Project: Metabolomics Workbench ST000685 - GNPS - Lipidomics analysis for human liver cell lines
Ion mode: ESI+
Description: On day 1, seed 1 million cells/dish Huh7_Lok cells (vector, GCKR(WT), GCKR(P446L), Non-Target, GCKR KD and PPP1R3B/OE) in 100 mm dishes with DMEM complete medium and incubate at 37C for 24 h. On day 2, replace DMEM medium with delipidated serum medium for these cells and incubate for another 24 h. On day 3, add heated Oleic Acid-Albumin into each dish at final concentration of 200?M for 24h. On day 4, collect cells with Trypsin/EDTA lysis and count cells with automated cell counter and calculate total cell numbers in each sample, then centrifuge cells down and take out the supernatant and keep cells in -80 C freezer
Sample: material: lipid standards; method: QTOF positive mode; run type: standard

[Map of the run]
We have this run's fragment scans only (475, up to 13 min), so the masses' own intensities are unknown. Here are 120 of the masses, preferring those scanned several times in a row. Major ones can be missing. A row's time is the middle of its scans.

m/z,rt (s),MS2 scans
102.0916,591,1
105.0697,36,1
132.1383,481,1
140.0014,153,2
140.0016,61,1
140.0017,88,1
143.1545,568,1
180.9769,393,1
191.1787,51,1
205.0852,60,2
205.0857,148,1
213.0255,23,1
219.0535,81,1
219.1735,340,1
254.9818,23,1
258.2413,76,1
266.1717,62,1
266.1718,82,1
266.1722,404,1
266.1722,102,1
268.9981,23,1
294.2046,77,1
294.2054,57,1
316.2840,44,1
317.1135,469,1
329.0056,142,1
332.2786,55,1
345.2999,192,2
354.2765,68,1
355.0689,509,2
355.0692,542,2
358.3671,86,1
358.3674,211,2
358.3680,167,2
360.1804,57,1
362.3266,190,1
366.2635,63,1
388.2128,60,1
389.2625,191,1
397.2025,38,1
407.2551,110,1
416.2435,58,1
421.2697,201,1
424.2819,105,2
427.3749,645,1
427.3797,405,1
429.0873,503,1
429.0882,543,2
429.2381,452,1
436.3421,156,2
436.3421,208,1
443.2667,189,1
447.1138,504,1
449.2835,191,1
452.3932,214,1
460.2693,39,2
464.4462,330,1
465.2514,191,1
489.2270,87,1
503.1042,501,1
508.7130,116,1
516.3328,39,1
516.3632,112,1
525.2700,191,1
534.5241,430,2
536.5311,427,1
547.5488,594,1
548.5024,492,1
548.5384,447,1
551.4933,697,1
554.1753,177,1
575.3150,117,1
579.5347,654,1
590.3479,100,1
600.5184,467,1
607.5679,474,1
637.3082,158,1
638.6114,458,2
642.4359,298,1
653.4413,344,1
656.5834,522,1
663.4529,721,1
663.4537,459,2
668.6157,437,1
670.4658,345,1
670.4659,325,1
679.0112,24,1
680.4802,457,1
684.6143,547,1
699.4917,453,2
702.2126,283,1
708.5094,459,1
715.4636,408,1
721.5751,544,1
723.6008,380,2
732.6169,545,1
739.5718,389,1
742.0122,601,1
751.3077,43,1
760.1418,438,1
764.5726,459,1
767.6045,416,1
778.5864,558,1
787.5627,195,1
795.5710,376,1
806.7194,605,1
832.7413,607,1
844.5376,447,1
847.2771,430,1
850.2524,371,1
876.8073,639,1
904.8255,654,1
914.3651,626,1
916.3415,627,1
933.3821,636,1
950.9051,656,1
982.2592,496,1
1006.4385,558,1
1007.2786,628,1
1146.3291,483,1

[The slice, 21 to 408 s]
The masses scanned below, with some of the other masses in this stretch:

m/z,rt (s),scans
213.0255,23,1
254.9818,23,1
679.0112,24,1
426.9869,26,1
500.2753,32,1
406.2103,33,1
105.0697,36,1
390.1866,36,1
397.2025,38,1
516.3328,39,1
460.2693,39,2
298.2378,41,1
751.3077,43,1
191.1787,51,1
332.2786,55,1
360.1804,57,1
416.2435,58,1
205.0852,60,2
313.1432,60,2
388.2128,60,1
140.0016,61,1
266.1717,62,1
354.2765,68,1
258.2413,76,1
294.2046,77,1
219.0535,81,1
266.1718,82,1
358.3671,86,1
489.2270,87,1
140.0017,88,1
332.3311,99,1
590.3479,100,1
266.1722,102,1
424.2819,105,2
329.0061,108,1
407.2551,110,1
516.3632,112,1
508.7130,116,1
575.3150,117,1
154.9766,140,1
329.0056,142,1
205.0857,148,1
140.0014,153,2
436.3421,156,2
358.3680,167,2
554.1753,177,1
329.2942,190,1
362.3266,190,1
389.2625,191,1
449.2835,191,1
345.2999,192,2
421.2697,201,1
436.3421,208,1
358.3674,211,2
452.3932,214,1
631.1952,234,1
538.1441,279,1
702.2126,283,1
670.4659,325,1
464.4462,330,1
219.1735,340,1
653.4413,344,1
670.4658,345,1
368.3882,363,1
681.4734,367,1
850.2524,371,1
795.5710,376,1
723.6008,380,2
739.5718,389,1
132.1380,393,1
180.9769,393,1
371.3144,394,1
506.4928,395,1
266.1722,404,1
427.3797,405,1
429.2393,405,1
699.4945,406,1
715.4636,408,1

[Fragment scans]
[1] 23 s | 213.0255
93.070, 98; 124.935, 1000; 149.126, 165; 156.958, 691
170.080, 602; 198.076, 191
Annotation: Likely inorganic or metal-containing ion.

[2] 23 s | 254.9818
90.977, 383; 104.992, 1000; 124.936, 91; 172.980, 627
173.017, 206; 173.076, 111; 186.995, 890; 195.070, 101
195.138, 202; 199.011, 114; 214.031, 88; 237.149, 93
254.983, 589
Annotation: Probably not a sample metabolite as such: salt cluster ion, C5H7O6Na4+.

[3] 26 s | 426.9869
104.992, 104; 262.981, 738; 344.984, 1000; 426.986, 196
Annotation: Likely inorganic or metal-containing ion.

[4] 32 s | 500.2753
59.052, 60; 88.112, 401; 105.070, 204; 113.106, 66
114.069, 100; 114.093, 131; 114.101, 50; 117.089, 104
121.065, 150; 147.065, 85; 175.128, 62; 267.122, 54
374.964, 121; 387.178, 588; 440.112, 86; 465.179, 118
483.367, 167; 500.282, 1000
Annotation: Fragments with one fitting formula: 121.065 C8H9O+, 114.101 C5H12N3+, 113.106 C6H13N2+, 105.070 C8H9+, 88.112 C5H14N+.

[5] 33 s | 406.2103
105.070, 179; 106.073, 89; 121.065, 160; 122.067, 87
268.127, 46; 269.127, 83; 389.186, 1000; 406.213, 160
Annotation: Fragments with one fitting formula: 121.065 C8H9O+, 105.070 C8H9+.

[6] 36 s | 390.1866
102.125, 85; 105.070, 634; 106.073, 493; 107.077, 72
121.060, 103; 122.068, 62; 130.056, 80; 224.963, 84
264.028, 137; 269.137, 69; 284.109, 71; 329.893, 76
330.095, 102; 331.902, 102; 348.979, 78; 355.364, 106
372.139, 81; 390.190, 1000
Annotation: Fragments with one fitting formula: 105.070 C8H9+.

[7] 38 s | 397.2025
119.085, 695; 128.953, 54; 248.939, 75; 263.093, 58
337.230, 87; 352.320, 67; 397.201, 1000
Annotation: Ion formula C24H29O5+; adduct and structure open. A better scan would help confirm this.
Structure candidates for C24H30O6 [M+H-H2O]+, most likely first: Dimethyldibenzylidene sorbitol, Cc1ccc(C2OC3COC(c4ccc(C)c(C)c4)OC3C(C(O)CO)O2)cc1C 17% | Cc1ccc(C)c(C2OC3COC(c4cc(C)ccc4C)OC3C(C(O)CO)O2)c1 6% | not listed 77%
Assigned peaks: 119.085: C9H11+ | 263.093: C14H15O5+ | 397.201: C24H29O5+ (precursor)

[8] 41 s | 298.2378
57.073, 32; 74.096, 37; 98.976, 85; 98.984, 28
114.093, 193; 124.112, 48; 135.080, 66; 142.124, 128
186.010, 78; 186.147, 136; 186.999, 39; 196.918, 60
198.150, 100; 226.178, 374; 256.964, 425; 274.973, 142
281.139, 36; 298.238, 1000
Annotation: Fragments with one fitting formula: 124.112 C8H14N+, 74.096 C4H12N+.

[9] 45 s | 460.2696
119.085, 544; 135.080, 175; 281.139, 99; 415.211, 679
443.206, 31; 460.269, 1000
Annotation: Ion formula probably C26H38NO6+.
Assigned peaks: 119.085: C9H11+ | 135.080: C9H11O+ | 281.139: C15H21O5+ | 415.211: C24H31O6+ | 460.269: C26H38NO6+ (precursor)

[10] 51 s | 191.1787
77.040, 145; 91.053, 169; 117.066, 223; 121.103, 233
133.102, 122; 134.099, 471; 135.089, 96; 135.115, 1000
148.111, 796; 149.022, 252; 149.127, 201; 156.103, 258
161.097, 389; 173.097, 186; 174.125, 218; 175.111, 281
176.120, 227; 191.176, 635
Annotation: Ion formula probably C14H23+. Another ion of the same compound would help confirm this. Some main peaks are unassigned, so the spectrum may be mixed.

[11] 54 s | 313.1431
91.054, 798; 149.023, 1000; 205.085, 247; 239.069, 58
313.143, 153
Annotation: Likely Benzyl butyl phthalate, CCCCOC(=O)c1ccccc1C(=O)OCc1ccccc1 or a close isomer (C19H20O4, [M+H]+).
Structure candidates for C19H20O4 [M+H]+, most likely first: Benzyl butyl phthalate, CCCCOC(=O)c1ccccc1C(=O)OCc1ccccc1 45% | not listed 55%
Assigned peaks: 91.054: C7H7+ | 149.023: C8H5O3+ | 205.085: C12H13O3+ | 239.069: C15H11O3+ | 313.143: C19H21O4+ (precursor)

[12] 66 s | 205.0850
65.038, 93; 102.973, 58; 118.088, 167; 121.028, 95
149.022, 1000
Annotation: Ion formula probably C12H13O3+.
Structure candidates for C12H14O4 [M+H-H2O]+, most likely first: Monobutyl phthalate, CCCCOC(=O)c1ccccc1C(=O)O 13% | not listed 87%
Assigned peaks: 65.038: C5H5+ | 121.028: C7H5O2+ | 149.022: C8H5O3+

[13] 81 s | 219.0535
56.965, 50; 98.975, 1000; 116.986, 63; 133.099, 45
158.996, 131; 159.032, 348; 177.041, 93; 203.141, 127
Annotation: Likely metal adduct ion.

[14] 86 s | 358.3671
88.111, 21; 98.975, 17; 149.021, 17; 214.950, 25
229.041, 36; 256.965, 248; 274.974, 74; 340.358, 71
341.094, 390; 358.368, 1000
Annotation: Ion formula probably C22H48NO2+.

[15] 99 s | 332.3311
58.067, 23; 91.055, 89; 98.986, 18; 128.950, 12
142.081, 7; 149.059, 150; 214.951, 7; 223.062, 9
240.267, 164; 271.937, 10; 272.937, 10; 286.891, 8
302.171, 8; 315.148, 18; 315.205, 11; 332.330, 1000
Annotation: Likely Benzyl-dimethyl-tetradecylammonium, CCCCCCCCCCCCCC[N+](C)(C)Cc1ccccc1 or a close isomer (C23H42N, [M]+). A better scan would help confirm this.
Assigned peaks: 91.055: C7H7+ | 240.267: C16H34N+ | 332.330: C23H42N+ (precursor)

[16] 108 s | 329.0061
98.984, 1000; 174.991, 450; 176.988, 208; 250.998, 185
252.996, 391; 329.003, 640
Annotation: Tentative formulas, best first: C9H12N2NaO6P2+, score 0.13.

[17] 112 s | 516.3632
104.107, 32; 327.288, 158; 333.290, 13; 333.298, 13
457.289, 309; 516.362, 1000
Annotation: Neutral losses: C3H9N to 457.289. Fragments with one fitting formula: 104.107 C5H14NO+. Tentative formulas, best first: C26H50N3O7+, score 0.12.

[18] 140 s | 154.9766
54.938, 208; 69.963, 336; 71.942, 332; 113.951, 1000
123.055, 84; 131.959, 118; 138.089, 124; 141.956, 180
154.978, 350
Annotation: Likely inorganic or metal-containing ion.

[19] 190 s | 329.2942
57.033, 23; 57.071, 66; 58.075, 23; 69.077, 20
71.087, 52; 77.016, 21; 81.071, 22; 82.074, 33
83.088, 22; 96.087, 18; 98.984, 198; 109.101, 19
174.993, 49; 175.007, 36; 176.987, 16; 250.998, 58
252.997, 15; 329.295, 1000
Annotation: Fragments with one fitting formula: 109.101 C8H13+, 57.033 C3H5O+.

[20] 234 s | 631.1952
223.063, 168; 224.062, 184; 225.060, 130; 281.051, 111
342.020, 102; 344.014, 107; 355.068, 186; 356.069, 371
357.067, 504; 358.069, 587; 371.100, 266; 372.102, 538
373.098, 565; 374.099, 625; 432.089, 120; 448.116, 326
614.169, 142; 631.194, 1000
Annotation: Neutral losses: NH3 to 614.169.

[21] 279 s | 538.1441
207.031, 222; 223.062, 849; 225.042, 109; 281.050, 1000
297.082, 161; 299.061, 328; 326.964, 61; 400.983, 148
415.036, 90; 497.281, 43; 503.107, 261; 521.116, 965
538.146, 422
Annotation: Neutral losses: NH3 to 521.116, H2O + NH3 to 503.107.

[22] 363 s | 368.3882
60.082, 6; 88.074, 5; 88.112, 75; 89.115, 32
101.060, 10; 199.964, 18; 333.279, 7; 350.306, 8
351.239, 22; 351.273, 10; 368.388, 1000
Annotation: Ion formula probably C24H50NO+. Another ion of the same compound would help confirm this.

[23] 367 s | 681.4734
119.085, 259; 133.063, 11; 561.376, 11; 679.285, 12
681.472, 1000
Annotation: Fragments with one fitting formula: 119.085 C9H11+. Tentative formulas, best first: C43H61N4O3+, score 0.09.

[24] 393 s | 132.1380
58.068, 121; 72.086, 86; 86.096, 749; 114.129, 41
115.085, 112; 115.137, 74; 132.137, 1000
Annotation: Ion formula probably C7H18NO+. This spectrum alone may not be enough to confirm it.
Assigned peaks: 86.096: C5H12N+ | 132.137: C7H18NO+ (precursor)

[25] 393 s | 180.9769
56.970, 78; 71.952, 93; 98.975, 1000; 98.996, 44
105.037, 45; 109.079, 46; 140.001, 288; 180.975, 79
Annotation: Likely inorganic or metal-containing ion.

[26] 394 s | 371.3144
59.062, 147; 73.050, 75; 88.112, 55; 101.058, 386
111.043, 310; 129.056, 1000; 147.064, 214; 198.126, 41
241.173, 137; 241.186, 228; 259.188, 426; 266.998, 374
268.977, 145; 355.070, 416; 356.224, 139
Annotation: Tentatively Di(2-ethylhexyl) adipate, CCCCC(CC)COC(=O)CCCCC(=O)OCC(CC)CCCC (C22H42O4, [M+H]+). A better scan would help confirm this.
Structure candidates for C22H42O4 [M+H]+, most likely first: Di(2-ethylhexyl) adipate, CCCCC(CC)COC(=O)CCCCC(=O)OCC(CC)CCCC 61% | Dioctyl adipate, CCCCCCCCOC(=O)CCCCC(=O)OCCCCCCCC 8% | not listed 31%
Assigned peaks: 101.058: C5H9O2+ | 111.043: C6H7O2+ | 129.056: C6H9O3+ | 147.064: C6H11O4+ | 259.188: C14H27O4+

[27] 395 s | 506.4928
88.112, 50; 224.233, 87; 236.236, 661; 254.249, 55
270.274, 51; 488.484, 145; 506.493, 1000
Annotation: Tentatively the lipid Cer 33:1;O2 (C33H65NO3, [M+H-H2O]+).
Assigned peaks: 88.112: C5H14N+ | 236.236: C16H30N+ | 254.249: C16H32NO+ | 488.484: C33H62NO+ | 506.493: C33H64NO2+ (precursor)

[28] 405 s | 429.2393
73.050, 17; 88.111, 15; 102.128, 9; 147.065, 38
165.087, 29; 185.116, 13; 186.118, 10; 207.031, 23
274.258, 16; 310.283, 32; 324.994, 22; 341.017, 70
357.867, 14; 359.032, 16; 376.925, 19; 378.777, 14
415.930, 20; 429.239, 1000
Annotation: Ion formula probably C20H39NaO6P+. Another ion of the same compound would help confirm this.

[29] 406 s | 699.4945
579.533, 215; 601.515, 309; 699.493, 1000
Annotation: C37H73NaO8P+; most likely C37H73O8P as [M+Na]+. No structure assigned. A better scan would help confirm this.
Assigned peaks: 579.533: C35H72NaO4+ | 601.515: C37H70NaO4+ | 699.493: C37H73NaO8P+ (precursor)

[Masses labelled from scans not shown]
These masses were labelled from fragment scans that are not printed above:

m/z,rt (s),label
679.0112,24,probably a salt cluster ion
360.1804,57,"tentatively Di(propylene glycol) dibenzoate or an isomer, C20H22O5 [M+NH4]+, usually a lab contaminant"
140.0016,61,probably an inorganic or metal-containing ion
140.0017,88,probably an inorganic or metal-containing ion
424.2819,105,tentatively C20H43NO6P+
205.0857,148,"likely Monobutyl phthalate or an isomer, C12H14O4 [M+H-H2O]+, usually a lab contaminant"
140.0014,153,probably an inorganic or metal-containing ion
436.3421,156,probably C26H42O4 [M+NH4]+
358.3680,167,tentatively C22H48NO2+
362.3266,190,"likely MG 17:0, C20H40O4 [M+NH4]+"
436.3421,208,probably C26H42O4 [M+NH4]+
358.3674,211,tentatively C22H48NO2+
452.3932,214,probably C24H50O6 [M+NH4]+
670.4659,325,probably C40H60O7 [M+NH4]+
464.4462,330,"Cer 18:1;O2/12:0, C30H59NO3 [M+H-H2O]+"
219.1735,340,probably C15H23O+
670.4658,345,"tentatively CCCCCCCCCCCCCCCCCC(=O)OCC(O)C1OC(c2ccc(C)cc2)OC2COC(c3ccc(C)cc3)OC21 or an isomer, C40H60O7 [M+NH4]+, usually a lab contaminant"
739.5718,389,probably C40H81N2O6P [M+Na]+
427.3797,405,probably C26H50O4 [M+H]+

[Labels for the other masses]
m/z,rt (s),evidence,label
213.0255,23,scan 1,probably an inorganic or metal-containing ion
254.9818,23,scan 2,probably a salt cluster ion
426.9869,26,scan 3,probably an inorganic or metal-containing ion
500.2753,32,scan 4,unlabelled
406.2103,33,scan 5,unlabelled
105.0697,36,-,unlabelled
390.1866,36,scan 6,unlabelled
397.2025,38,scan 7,probably C24H29O5+
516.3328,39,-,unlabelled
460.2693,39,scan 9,tentatively C26H38NO6+
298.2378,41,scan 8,unlabelled
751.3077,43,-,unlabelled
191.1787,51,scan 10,tentatively C14H23+ (the spectrum may be mixed)
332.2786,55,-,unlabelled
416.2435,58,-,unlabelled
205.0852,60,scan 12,tentatively C12H13O3+
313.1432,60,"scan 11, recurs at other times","likely Benzyl butyl phthalate or an isomer, C19H20O4 [M+H]+, usually a lab contaminant (perhaps background, or a peak's tail)"
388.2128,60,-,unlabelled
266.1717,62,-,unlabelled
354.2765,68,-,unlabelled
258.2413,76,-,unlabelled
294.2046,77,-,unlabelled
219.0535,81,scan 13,probably a metal adduct ion
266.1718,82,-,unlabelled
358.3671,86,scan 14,tentatively C22H48NO2+
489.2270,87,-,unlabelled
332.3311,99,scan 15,"likely Benzyl-dimethyl-tetradecylammonium or an isomer, C23H42N [M]+, usually a lab contaminant"
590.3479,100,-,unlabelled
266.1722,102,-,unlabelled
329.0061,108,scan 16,unlabelled
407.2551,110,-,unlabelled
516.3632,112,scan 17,unlabelled
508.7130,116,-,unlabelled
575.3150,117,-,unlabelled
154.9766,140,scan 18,probably an inorganic or metal-containing ion
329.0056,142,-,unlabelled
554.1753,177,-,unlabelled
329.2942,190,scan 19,unlabelled
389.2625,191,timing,probably [M+2Na-H]+ of the molecule that gives 362.3266 (likely MG 17:0)
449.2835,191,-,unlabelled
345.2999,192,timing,probably [M+H]+ of the molecule that gives 362.3266 (likely MG 17:0)
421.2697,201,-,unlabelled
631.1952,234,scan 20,unlabelled
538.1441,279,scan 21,unlabelled
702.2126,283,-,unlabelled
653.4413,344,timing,"probably [M+H]+ of the molecule that gives 670.4658 (C40H60O7), usually a lab contaminant"
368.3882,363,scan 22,tentatively C24H50NO+
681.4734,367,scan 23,unlabelled
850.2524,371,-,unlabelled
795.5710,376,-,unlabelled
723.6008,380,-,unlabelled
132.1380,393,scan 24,tentatively C7H18NO+
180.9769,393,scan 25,probably an inorganic or metal-containing ion
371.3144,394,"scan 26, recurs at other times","tentatively Di(2-ethylhexyl) adipate, C22H42O4 [M+H]+, usually a lab contaminant (perhaps background, or a peak's tail)"
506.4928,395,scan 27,"tentatively Cer 33:1;O2, C33H65NO3 [M+H-H2O]+"
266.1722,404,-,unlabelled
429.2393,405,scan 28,tentatively C20H39NaO6P+
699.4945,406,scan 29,probably C37H73O8P [M+Na]+
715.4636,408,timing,probably [M+K]+ of the molecule that gives 699.4945 (C37H73O8P)

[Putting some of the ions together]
- At 190 s, 3 masses probably come from one molecule, likely MG 17:0 (C20H40O4): 362.3266 [M+NH4]+, 345.2999 [M+H]+ and 389.2625 [M+2Na-H]+.
- At 345 s, 2 masses probably come from one molecule, tentatively CCCCCCCCCCCCCCCCCC(=O)OCC(O)C1OC(c2ccc(C)cc2)OC2COC(c3ccc(C)cc3)OC21 or an isomer (C40H60O7), usually a lab contaminant: 670.4658 [M+NH4]+ and 653.4413 [M+H]+.
- At 406 s, 2 masses probably come from one molecule, C37H73O8P: 699.4945 [M+Na]+ and 715.4636 [M+K]+.